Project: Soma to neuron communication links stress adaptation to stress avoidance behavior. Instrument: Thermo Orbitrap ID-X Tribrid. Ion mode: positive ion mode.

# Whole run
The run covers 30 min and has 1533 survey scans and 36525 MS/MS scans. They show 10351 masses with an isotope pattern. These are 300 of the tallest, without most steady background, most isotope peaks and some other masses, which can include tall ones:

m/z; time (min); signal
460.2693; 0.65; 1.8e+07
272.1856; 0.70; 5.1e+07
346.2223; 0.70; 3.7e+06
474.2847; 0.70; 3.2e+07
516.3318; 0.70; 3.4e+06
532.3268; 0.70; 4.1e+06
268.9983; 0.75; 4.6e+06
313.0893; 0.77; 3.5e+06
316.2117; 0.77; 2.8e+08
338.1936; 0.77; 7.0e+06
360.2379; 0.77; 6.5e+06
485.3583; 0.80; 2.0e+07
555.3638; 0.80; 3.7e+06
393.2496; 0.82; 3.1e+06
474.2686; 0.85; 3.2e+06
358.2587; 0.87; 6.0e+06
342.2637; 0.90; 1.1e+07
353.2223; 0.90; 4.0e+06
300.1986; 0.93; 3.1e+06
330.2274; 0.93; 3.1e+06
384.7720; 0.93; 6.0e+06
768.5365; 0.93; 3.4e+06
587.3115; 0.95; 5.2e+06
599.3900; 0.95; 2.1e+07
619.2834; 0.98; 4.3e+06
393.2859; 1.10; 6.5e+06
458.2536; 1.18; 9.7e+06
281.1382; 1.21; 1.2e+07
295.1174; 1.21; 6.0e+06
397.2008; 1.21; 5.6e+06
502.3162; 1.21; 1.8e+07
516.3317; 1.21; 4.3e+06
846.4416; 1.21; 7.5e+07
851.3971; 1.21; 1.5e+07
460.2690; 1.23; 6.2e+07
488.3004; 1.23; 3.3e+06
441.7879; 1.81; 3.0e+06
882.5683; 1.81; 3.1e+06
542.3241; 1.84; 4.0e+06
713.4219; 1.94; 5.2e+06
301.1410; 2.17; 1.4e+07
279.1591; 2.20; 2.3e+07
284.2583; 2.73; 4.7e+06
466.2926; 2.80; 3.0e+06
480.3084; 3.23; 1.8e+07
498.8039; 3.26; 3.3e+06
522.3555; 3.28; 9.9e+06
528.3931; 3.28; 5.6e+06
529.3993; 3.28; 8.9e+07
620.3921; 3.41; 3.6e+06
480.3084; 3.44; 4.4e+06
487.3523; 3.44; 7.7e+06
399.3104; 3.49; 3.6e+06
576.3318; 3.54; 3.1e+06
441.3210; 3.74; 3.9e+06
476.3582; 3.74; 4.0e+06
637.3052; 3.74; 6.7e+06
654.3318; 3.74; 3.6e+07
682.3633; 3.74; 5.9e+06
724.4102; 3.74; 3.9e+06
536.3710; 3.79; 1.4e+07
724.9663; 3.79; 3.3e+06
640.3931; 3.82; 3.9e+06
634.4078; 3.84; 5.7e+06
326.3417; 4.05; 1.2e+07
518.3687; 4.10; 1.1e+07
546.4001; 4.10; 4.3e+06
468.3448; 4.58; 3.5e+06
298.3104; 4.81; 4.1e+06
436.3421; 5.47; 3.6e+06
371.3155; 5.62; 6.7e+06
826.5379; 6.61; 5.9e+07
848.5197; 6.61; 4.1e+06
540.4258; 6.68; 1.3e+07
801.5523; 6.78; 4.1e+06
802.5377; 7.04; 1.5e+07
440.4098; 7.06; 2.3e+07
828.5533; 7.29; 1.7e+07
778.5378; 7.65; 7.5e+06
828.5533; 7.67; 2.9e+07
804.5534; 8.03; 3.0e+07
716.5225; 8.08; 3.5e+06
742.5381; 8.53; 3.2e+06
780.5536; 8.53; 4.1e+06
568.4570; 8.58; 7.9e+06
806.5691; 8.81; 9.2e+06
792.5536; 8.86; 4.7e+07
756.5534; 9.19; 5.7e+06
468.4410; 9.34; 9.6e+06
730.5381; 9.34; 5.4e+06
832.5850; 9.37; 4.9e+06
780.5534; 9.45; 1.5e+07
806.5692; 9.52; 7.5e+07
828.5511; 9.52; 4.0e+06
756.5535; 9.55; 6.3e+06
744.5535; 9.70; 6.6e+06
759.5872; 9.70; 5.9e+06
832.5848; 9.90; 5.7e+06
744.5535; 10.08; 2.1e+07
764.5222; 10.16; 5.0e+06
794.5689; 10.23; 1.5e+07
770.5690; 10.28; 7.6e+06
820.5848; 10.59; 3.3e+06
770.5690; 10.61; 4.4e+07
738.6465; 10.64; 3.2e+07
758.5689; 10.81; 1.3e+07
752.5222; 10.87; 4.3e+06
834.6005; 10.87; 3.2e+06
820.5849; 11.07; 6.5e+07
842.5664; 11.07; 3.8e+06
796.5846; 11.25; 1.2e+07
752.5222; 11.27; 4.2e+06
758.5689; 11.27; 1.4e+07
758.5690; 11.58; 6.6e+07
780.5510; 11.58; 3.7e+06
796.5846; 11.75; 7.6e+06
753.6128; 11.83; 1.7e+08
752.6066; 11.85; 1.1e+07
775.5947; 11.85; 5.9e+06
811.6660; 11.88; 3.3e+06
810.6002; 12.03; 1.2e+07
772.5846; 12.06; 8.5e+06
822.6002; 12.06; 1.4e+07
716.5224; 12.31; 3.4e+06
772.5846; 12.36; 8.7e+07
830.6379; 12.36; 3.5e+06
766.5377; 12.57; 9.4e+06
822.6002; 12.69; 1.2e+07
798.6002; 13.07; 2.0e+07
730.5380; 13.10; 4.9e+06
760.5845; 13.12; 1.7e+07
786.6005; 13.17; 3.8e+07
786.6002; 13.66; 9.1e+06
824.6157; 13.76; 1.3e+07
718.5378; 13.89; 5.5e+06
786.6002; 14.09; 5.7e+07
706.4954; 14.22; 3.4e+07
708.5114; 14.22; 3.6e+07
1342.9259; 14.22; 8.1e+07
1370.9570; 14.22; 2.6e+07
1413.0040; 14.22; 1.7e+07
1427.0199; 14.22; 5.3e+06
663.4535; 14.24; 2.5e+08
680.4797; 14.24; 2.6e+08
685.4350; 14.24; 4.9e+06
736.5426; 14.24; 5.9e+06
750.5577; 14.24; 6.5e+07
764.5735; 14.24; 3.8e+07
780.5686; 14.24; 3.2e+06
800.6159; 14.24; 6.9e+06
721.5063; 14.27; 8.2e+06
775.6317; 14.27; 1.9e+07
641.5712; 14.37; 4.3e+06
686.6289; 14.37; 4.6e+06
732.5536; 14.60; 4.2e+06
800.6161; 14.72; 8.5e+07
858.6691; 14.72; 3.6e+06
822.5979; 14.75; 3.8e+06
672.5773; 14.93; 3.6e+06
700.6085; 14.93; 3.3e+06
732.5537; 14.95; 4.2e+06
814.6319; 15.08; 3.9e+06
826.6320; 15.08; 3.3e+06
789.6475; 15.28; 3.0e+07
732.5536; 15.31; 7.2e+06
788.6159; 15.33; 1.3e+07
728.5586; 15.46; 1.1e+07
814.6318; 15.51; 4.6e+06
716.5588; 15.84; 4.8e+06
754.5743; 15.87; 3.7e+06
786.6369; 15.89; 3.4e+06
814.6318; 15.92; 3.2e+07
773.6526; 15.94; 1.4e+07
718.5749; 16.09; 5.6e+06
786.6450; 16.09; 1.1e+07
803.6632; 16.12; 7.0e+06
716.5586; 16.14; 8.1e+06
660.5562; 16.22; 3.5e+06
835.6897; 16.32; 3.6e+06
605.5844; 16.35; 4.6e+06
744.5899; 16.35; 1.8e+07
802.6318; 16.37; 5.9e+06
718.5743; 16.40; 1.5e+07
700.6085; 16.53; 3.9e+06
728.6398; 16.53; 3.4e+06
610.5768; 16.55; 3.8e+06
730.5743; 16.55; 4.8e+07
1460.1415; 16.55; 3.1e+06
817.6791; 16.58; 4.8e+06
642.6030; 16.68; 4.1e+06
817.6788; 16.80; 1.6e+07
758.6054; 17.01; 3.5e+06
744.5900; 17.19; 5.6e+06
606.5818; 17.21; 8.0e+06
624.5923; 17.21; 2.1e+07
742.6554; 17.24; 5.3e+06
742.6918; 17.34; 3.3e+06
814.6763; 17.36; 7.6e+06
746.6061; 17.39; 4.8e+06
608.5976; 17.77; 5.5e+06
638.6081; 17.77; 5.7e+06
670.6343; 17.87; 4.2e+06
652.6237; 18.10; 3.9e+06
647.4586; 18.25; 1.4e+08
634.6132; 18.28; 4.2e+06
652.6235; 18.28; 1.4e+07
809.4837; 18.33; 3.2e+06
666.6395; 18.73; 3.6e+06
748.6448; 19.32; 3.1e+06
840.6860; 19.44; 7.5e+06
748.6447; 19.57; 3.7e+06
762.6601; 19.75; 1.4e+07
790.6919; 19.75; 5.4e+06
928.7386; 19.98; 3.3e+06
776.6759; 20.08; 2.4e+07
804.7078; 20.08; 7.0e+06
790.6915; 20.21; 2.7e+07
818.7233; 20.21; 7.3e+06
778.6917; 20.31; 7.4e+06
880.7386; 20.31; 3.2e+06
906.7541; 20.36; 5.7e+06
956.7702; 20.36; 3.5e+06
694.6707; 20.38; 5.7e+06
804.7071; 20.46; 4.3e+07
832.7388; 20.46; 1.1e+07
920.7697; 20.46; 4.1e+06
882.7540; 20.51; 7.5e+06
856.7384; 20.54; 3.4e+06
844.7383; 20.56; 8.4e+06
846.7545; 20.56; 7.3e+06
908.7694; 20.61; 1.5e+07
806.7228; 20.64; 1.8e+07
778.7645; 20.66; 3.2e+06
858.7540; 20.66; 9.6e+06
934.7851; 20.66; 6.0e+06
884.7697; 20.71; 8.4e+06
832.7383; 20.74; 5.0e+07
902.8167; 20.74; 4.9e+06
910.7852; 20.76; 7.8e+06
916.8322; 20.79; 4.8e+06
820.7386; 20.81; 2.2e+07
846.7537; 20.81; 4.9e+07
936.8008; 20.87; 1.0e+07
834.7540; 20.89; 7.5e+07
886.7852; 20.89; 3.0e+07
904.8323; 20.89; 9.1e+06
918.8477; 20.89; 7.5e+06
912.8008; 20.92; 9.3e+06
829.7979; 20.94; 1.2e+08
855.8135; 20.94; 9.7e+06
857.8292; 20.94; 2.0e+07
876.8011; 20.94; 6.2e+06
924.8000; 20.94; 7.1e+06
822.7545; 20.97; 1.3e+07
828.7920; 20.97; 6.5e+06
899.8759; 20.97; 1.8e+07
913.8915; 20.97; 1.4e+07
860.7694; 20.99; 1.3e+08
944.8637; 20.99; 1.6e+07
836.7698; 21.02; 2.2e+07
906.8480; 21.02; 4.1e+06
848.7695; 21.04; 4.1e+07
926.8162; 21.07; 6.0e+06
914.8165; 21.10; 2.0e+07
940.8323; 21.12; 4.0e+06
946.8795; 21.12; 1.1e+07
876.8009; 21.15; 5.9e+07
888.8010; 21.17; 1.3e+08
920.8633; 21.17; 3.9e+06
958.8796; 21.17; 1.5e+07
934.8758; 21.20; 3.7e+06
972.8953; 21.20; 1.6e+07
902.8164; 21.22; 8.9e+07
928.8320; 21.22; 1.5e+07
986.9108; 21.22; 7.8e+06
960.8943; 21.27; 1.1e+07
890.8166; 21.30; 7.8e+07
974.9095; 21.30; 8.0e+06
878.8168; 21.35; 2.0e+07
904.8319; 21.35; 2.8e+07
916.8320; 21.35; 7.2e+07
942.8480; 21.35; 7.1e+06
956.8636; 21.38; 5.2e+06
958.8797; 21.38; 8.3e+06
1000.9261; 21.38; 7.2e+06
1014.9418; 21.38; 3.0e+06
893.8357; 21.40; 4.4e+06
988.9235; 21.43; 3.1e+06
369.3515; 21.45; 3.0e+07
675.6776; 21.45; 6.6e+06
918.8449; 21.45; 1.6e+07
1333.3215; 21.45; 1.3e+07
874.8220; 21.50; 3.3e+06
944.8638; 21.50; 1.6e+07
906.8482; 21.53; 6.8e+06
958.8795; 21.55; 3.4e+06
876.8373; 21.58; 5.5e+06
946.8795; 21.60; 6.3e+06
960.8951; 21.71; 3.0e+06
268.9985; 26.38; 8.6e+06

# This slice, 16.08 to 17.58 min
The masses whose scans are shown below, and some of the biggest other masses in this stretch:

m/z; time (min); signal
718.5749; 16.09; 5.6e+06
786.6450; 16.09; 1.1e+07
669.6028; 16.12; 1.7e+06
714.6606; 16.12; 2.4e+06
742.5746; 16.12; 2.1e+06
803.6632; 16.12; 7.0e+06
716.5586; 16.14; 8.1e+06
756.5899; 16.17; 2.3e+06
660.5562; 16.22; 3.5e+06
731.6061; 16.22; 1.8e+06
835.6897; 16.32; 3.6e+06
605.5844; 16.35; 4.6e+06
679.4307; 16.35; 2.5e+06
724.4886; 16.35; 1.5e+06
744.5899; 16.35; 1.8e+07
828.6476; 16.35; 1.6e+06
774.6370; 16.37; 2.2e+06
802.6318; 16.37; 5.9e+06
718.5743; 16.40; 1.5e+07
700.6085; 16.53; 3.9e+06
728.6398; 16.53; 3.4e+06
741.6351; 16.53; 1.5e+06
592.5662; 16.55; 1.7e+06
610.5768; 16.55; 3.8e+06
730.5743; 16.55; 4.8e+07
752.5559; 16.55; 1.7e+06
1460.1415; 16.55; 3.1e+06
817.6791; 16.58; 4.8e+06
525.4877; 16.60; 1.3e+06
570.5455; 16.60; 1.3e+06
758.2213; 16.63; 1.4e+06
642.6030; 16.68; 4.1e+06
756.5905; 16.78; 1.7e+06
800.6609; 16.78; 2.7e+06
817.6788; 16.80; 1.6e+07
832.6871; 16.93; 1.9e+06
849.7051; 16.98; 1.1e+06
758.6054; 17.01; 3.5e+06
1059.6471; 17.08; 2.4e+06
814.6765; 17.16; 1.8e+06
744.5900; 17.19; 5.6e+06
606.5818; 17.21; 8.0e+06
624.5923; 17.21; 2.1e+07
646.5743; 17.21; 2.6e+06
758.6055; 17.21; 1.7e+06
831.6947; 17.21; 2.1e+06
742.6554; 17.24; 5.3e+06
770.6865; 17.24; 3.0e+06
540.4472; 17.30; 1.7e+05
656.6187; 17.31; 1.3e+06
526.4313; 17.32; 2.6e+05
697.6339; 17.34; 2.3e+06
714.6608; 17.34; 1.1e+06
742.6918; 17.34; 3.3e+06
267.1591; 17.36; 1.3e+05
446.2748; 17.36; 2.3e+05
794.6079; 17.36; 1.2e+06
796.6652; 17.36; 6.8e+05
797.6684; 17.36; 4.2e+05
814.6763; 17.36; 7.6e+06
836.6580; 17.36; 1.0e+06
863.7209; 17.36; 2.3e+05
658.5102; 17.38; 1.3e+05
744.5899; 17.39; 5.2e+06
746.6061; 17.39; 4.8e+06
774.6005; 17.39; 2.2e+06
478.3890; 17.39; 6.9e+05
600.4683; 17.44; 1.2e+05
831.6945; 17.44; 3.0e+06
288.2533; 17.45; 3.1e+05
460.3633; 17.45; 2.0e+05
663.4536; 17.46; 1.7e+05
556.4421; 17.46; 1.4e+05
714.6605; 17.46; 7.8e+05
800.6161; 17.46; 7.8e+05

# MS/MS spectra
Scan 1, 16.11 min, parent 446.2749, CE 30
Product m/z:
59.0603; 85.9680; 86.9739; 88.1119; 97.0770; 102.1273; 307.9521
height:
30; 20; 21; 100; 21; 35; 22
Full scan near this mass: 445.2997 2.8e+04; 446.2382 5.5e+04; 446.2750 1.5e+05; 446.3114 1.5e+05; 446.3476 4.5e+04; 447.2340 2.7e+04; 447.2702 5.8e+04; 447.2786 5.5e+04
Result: Low-mass fragments fit 102.1273 C6H16N+, 88.1119 C5H14N+, 59.0603 C2H7N2+. No confident formula. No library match. The spectrum may be mixed.

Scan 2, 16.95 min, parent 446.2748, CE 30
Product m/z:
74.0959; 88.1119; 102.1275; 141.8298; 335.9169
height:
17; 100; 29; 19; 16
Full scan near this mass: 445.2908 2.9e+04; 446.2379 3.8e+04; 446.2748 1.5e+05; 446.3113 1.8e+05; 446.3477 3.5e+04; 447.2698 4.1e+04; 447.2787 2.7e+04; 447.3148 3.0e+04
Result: Low-mass fragments fit 102.1275 C6H16N+, 88.1119 C5H14N+, 74.0959 C4H12N+. Tentative formulas, best first: C22H40NO8+, score 0.81. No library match. The spectrum may be mixed.

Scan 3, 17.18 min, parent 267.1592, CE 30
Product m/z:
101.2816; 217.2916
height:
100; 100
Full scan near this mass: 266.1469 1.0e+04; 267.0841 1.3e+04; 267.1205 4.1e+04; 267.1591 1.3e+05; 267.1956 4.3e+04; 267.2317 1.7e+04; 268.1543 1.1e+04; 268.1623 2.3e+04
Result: Ion formula C15H23O4+; adduct and structure open. This scan alone may not settle the call. Much of the strong signal is not assigned to this ion.

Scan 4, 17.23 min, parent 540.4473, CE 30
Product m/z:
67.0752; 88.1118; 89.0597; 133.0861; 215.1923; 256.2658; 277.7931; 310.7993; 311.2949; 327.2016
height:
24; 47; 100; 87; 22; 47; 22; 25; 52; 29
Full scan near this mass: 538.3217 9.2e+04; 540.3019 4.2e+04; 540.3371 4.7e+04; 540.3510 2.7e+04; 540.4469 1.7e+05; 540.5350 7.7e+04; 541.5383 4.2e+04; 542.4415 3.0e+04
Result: Ion formula C28H62NO8+; adduct and structure open. This scan alone may not settle the call. The spectrum may be mixed.
Peak assignments:
- 327.2016 = C14H31O8+

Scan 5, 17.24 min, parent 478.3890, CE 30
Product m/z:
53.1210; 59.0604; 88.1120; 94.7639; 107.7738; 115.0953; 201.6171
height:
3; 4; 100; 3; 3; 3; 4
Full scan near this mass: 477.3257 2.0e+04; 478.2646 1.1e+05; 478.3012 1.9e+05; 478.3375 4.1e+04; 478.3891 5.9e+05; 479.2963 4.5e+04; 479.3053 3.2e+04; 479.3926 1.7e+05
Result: Best ion formula, uncertain: C29H52NO4+. Likely class: Steroids and steroid derivatives.
Peak assignments:
- 88.1120 = C5H14N+

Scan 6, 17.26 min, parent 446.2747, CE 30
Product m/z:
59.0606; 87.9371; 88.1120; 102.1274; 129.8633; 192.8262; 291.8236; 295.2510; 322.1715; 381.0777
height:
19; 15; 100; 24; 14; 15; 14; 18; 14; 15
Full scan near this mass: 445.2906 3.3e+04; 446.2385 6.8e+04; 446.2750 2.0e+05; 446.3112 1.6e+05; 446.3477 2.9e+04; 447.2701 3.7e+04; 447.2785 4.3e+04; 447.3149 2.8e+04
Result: Low-mass fragments fit 102.1274 C6H16N+, 88.1120 C5H14N+. Tentative formulas, best first: C22H40NO8+, score 0.55. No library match. The spectrum may be mixed.

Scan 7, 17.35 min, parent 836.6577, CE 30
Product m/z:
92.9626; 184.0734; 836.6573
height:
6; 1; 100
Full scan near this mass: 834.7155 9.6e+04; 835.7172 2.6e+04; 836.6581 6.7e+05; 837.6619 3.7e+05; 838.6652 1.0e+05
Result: Ion formula C47H91NNaO9+; adduct and structure open. Another ion of the same compound would help confirm this.

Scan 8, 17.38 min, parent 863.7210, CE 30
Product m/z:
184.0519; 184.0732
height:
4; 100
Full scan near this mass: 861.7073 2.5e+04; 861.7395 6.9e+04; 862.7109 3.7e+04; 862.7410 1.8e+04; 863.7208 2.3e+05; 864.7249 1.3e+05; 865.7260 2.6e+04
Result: Best ion formula, uncertain: C48H100N2O8P+.
Peak assignments:
- 184.0732 = C5H15NO4P+

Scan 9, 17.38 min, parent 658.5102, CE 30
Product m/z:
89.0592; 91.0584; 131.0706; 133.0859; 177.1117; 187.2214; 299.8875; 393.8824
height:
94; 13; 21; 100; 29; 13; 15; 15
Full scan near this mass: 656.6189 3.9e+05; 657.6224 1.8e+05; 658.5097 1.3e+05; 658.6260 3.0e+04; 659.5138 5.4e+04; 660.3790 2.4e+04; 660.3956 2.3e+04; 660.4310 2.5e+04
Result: Likely formula C33H68O11 ([M+NH4]+, ion C33H72NO11+). Likely class: Organooxygen compounds.
Structure candidates for C33H68O11 [M+NH4]+, most likely first:
- C13-Alcohol-10-ethoxylate, CCCCCCCCCCCCCOCCOCCOCCOCCOCCOCCOCCOCCOCCOCCO, p=0.22
- CCCCCCCCCCCC(C)OCCOCCOCCOCCOCCOCCOCCOCCOCCOCCO, p=0.20
- CC(C)CCCCCCCCCCOCCOCCOCCOCCOCCOCCOCCOCCOCCOCCO, p=0.05
- none of these, p=0.53
Peak assignments:
- 89.0592 = C4H9O2+
- 131.0706 = C6H11O3+
- 133.0859 = C6H13O3+
- 177.1117 = C8H17O4+

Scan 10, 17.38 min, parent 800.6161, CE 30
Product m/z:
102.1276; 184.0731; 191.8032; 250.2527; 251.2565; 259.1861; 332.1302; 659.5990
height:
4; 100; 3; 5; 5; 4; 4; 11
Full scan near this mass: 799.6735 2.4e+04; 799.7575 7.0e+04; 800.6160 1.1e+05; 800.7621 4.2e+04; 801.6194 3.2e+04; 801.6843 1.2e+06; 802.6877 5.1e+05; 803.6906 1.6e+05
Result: Ion formula C45H87NO8P+; adduct and structure open. Likely class: Glycerophospholipids.
Peak assignments:
- 184.0731 = C5H15NO4P+
- 250.2527 = C17H32N+

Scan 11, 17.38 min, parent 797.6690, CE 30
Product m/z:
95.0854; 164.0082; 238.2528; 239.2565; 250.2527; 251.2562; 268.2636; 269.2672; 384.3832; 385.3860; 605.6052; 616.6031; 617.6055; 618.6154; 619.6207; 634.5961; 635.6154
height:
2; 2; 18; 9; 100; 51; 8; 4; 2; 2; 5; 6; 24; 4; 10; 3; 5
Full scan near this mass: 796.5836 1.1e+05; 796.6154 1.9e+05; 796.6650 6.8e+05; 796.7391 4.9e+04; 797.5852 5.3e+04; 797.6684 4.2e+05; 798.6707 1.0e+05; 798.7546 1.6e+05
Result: Lipid HexCer 41:2;O2 (C47H89NO8, [M+H]+); chains and positions are not fixed. What was isolated is the M+1 isotope of that ion.

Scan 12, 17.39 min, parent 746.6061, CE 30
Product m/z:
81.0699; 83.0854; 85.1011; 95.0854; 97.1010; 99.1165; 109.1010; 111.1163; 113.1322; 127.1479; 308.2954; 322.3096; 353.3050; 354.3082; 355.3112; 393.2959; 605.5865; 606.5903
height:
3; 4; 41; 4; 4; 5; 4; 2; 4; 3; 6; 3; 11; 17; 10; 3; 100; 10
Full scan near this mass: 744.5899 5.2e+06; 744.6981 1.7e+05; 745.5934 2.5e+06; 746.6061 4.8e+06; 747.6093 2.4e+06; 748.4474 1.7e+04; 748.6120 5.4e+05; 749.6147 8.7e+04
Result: Ion formula C42H85NO7P+; adduct and structure open. Likely class: Glycerophospholipids.
Peak assignments:
- 85.1011 = C6H13+
- 99.1165 = C7H15+
- 353.3050 = C22H41O3+
- 605.5865 = C40H77O3+

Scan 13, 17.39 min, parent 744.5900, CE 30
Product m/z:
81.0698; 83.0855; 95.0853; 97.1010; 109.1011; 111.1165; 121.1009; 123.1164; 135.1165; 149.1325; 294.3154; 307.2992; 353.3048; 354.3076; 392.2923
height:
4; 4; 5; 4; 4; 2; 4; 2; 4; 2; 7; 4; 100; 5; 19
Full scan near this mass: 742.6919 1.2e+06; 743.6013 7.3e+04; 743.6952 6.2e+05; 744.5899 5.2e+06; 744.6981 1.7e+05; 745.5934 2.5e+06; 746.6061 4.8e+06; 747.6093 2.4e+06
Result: Ion formula C42H83NO7P+; adduct and structure open.
Peak assignments:
- 81.0698 = C6H9+
- 95.0853 = C7H11+
- 97.1010 = C7H13+
- 109.1011 = C8H13+
- 294.3154 = C20H40N+
- 353.3048 = C22H41O3+
- 392.2923 = C20H43NO4P+

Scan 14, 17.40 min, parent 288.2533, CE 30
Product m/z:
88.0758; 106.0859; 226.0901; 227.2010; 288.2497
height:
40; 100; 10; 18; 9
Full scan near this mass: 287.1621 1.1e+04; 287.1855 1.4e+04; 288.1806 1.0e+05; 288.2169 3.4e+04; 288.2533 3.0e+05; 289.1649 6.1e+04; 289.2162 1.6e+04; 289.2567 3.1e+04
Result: [M+H]+ of C16H33NO3: Lauryl diethanolamide, CCCCCCCCCCCC(=O)N(CCO)CCO, or an isomer much like it.
Structure candidates for C16H33NO3 [M+H]+, most likely first:
- Lauryl diethanolamide, CCCCCCCCCCCC(=O)N(CCO)CCO, p=0.16
- none of these, p=0.84
Peak assignments:
- 88.0758 = C4H10NO+
- 106.0859 = C4H12NO2+
- 227.2010 = C14H27O2+ (loss of C2H7NO)
- 288.2497 = C16H34NO3+ (precursor)

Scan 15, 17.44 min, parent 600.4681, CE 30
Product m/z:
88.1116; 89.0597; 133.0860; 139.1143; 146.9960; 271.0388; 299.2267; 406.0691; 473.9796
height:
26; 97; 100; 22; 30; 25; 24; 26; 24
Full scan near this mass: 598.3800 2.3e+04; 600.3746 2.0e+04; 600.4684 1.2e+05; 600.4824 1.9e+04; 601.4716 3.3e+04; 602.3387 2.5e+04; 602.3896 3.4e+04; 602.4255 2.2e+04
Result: Ion formula C30H66NO10+; adduct and structure open. Likely class: Organooxygen compounds.
Peak assignments:
- 89.0597 = C4H9O2+
- 133.0860 = C6H13O3+

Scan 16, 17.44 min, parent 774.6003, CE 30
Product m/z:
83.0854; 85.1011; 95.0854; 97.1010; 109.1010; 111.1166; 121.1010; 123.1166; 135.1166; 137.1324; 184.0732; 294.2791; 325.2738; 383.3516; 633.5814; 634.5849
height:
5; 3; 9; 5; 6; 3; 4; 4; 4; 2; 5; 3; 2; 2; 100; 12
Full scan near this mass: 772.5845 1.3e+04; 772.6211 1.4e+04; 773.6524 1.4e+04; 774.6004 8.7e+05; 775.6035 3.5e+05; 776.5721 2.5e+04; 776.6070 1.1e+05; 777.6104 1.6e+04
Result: Ion formula C43H85NO8P+; adduct and structure open. Likely class: Glycerophospholipids.
Peak assignments:
- 83.0854 = C6H11+
- 95.0854 = C7H11+
- 97.1010 = C7H13+
- 109.1010 = C8H13+
- 184.0732 = C5H15NO4P+
- 633.5814 = C41H77O4+

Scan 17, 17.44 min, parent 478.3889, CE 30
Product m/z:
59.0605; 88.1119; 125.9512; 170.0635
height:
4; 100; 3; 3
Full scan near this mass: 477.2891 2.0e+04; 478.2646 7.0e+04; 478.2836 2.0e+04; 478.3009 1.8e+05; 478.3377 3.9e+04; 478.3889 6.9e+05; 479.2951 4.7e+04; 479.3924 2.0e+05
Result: Ion formula C29H52NO4+; adduct and structure open. Likely class: Steroids and steroid derivatives.
Peak assignments:
- 88.1119 = C5H14N+

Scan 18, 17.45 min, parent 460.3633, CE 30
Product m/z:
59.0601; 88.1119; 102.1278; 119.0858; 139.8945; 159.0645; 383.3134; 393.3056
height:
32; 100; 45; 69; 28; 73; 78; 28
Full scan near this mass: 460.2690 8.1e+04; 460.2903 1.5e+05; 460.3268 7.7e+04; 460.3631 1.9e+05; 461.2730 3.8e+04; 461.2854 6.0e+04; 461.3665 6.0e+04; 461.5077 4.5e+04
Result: Ion formula C25H50NO6+; adduct and structure open.
Peak assignments:
- 119.0858 = C9H11+
- 159.0645 = C7H11O4+

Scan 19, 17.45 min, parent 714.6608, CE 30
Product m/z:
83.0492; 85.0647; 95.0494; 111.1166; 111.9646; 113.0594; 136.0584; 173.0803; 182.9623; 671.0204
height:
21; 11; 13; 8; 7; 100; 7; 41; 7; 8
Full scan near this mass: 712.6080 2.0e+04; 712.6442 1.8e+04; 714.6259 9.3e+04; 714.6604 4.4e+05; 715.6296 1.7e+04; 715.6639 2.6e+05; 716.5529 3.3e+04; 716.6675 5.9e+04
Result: Level 4: C43H84O6 | [M+NH4]+.
Peak assignments:
- 83.0492 = C5H7O+
- 85.0647 = C5H9O+
- 95.0494 = C6H7O+
- 111.1166 = C8H15+
- 113.0594 = C6H9O2+
- 173.0803 = C8H13O4+

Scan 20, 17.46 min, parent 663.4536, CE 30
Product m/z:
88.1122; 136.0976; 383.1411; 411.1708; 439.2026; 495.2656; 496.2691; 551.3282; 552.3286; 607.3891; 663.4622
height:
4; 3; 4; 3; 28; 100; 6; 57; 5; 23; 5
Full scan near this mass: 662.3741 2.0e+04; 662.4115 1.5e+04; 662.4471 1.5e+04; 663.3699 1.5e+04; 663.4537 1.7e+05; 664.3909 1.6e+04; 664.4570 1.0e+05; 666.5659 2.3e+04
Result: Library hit: Tris(2,4-di-tert-butylphenyl)phosphate; C42H63O4P; [M+H]+; CC(C)(C)c1ccc(OP(=O)(Oc2ccc(C(C)(C)C)cc2C(C)(C)C)Oc2ccc(C(C)(C)C)cc2C(C)(C)C)c(C(C)(C)C)c1. Class: Organic acids and derivatives / Organic phosphoric acids and derivatives.
Peak assignments:
- 383.1411 = C22H24O4P+
- 439.2026 = C26H32O4P+
- 495.2656 = C30H40O4P+
- 551.3282 = C34H48O4P+
- 607.3891 = C38H56O4P+ (loss of C4H8)

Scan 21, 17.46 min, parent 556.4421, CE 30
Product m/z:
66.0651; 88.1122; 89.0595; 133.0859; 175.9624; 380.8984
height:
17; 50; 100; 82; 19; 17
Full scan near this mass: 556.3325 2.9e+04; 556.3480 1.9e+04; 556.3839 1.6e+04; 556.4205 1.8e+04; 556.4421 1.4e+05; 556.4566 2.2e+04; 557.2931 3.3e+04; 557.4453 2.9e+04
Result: Ion formula C28H62NO9+; adduct and structure open. Likely class: Organooxygen compounds.
Peak assignments:
- 89.0595 = C4H9O2+
- 133.0859 = C6H13O3+

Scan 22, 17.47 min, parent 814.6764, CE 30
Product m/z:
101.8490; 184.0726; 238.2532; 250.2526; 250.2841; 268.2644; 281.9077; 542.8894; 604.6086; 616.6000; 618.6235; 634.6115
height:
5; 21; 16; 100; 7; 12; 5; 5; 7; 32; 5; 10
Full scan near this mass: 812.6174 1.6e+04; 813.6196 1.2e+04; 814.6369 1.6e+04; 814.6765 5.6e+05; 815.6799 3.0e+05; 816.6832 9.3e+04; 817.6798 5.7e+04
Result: Lipid HexCer 41:1;O3 (C47H91NO9, [M+H]+); chains and positions are not fixed.
Peak assignments:
- 238.2532 = C16H32N+
- 250.2526 = C17H32N+
- 616.6000 = C41H78NO2+
- 634.6115 = C41H80NO3+

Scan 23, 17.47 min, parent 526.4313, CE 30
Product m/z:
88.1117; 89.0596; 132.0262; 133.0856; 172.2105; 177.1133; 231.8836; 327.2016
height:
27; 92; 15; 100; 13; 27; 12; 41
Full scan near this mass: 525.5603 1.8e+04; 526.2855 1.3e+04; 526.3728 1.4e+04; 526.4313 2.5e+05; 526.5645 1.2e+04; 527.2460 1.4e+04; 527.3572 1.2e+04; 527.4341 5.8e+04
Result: Ion formula C27H60NO8+; adduct and structure open. Likely class: Organooxygen compounds.
Peak assignments:
- 327.2016 = C14H31O8+

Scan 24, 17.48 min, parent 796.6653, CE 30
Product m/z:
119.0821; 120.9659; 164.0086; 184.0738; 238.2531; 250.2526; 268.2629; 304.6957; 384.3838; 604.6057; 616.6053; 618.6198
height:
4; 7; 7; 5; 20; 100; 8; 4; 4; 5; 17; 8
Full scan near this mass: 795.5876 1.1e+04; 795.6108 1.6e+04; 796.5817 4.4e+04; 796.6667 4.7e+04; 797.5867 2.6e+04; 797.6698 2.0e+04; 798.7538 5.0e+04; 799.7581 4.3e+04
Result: Appears at about the same time as scan 22, and together they fit one molecule, C47H91NO9, as [M+H]+ there and [M+H-H2O]+ here. That would make the ion C47H90NO8+.
Peak assignments:
- 238.2531 = C16H32N+
- 250.2526 = C17H32N+
- 268.2629 = C17H34NO+
- 384.3838 = C24H50NO2+

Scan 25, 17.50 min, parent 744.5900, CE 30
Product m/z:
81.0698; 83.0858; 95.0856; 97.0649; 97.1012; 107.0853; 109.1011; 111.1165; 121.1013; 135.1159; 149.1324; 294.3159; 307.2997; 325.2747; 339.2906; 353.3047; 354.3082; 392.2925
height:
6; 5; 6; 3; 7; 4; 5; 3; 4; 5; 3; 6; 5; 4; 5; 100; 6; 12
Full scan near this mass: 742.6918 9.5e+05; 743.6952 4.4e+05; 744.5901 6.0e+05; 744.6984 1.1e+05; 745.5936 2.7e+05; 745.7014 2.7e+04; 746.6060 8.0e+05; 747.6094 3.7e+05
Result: Ion formula C42H83NO7P+; adduct and structure open. Likely class: Glycerophospholipids.
Peak assignments:
- 81.0698 = C6H9+
- 83.0858 = C6H11+
- 95.0856 = C7H11+
- 97.1012 = C7H13+
- 109.1011 = C8H13+
- 135.1159 = C10H15+
- 294.3159 = C20H40N+
- 307.2997 = C21H39O+
- 353.3047 = C22H41O3+
- 392.2925 = C20H43NO4P+

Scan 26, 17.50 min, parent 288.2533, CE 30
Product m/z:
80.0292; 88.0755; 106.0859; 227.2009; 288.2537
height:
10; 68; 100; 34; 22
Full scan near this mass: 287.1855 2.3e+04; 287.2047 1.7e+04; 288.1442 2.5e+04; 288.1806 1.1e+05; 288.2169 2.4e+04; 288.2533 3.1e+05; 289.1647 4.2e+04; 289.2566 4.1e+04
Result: [M+H]+ of C16H33NO3: Lauryl diethanolamide, CCCCCCCCCCCC(=O)N(CCO)CCO, or an isomer much like it.
Structure candidates for C16H33NO3 [M+H]+, most likely first:
- Lauryl diethanolamide, CCCCCCCCCCCC(=O)N(CCO)CCO, p=0.16
- none of these, p=0.84
Peak assignments:
- 88.0755 = C4H10NO+
- 106.0859 = C4H12NO2+
- 227.2009 = C14H27O2+ (loss of C2H7NO)
- 288.2537 = C16H34NO3+ (precursor)

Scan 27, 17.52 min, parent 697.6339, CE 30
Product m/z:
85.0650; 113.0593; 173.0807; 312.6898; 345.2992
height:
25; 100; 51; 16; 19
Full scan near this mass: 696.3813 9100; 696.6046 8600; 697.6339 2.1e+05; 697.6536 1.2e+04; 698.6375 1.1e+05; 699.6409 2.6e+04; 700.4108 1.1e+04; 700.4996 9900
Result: Level 4: C43H84O6 | [M+H]+.
Peak assignments:
- 85.0650 = C5H9O+
- 113.0593 = C6H9O2+
- 173.0807 = C8H13O4+
- 345.2992 = C20H41O4+

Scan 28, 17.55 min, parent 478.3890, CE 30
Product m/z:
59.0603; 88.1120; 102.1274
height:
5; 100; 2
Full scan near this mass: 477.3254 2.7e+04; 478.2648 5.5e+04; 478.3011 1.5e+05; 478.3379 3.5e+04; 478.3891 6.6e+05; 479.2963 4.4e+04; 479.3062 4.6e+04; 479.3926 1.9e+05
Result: Best ion formula, uncertain: C29H52NO4+.
Peak assignments:
- 88.1120 = C5H14N+

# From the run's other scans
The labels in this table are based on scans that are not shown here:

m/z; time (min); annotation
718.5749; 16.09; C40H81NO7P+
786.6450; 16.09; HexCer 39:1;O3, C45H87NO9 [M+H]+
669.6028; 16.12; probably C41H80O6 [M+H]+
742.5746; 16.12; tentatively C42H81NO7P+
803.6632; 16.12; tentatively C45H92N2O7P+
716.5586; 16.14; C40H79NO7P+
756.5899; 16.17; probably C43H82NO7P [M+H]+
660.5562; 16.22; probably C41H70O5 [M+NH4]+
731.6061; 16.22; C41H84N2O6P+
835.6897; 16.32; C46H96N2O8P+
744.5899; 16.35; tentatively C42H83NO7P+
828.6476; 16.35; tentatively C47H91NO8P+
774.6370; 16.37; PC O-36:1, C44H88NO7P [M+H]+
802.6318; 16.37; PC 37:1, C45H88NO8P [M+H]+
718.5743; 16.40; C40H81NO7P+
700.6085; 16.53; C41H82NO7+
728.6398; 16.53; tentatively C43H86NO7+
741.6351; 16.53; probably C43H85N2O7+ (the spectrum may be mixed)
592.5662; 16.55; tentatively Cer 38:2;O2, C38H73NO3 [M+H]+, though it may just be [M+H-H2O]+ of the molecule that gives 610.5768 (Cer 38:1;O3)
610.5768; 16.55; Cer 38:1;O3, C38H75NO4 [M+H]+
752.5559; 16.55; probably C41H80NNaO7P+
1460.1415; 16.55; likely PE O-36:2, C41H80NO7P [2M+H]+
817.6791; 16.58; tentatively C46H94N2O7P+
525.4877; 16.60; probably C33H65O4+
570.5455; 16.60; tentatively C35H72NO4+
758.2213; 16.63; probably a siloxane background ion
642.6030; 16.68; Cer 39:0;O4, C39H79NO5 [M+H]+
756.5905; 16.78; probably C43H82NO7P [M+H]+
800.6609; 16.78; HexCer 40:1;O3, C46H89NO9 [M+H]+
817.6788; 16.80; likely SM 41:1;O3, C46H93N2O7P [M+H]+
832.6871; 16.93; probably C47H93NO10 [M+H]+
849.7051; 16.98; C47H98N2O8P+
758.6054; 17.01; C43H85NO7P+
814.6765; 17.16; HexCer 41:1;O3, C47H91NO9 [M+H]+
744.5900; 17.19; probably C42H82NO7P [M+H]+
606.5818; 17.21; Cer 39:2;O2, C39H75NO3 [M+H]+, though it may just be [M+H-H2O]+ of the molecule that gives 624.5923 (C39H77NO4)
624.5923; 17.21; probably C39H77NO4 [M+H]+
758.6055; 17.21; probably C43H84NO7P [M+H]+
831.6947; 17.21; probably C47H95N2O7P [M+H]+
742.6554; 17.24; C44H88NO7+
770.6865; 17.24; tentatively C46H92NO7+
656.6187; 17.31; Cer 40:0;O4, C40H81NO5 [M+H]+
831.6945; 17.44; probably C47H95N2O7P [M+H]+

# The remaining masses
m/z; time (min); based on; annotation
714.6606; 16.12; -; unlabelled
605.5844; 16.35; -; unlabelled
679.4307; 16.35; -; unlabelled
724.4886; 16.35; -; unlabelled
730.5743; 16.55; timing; probably [M+H]+ of the molecule that gives 1460.1415 (likely PE O-36:2)
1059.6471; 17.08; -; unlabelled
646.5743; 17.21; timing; probably [M+Na]+ of the molecule that gives 624.5923 (C39H77NO4)
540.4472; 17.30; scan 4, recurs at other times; probably C28H62NO8+ (the spectrum may be mixed) (perhaps background, or a peak's tail)
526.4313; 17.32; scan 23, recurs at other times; C27H60NO8+ (perhaps background, or a peak's tail)
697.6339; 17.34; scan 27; probably C43H84O6 [M+H]+
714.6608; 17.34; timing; probably [M+NH4]+ of the molecule that gives 697.6339 (C43H84O6)
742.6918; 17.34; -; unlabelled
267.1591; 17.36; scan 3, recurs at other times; probably C15H23O4+ (the spectrum may be mixed) (perhaps background, or a peak's tail)
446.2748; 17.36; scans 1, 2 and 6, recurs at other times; unlabelled (perhaps background, or a peak's tail)
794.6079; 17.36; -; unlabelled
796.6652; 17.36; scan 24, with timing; probably [M+H-H2O]+ of the molecule that gives 814.6763 (HexCer 41:1;O3)
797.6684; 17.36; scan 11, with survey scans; probably an isotope peak of 796.6652
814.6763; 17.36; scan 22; HexCer 41:1;O3, C47H91NO9 [M+H]+
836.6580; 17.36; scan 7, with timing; probably [M+Na]+ of the molecule that gives 814.6763 (HexCer 41:1;O3)
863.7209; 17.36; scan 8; tentatively C48H100N2O8P+
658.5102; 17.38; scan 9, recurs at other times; probably C33H68O11 [M+NH4]+ (perhaps background, or a peak's tail)
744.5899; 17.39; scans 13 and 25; C42H83NO7P+
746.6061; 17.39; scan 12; C42H85NO7P+
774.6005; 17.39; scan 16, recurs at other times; C43H85NO8P+ (perhaps background, or a peak's tail)
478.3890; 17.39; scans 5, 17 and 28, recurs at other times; tentatively C29H52NO4+ (perhaps background, or a peak's tail)
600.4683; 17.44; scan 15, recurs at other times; C30H66NO10+ (perhaps background, or a peak's tail)
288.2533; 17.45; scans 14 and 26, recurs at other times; Lauryl diethanolamide or an isomer, C16H33NO3 [M+H]+, usually a lab contaminant (perhaps background, or a peak's tail)
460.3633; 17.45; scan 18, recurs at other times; C25H50NO6+ (perhaps background, or a peak's tail)
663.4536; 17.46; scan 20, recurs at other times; putatively Tris(2,4-di-tert-butylphenyl)phosphate, C42H63O4P [M+H]+, usually a lab contaminant (perhaps background, or a peak's tail)
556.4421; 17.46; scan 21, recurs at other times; C28H62NO9+ (perhaps background, or a peak's tail)
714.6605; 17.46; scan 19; probably C43H84O6 [M+NH4]+
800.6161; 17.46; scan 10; C45H87NO8P+

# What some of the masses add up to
- At 16.55 min, 2 masses probably come from one molecule, likely PE O-36:2 (C41H80NO7P): 1460.1415 [2M+H]+ and 730.5743 [M+H]+.
- At 17.21 min, 2 masses probably come from one molecule, C39H77NO4: 624.5923 [M+H]+ and 646.5743 [M+Na]+.
- At 17.34 min, 2 masses probably come from one molecule, C43H84O6: 697.6339 [M+H]+ and 714.6608 [M+NH4]+.
- At 17.36 min, 3 masses probably come from one molecule, HexCer 41:1;O3 (C47H91NO9): 814.6763 [M+H]+, 836.6580 [M+Na]+ and 796.6652 [M+H-H2O]+.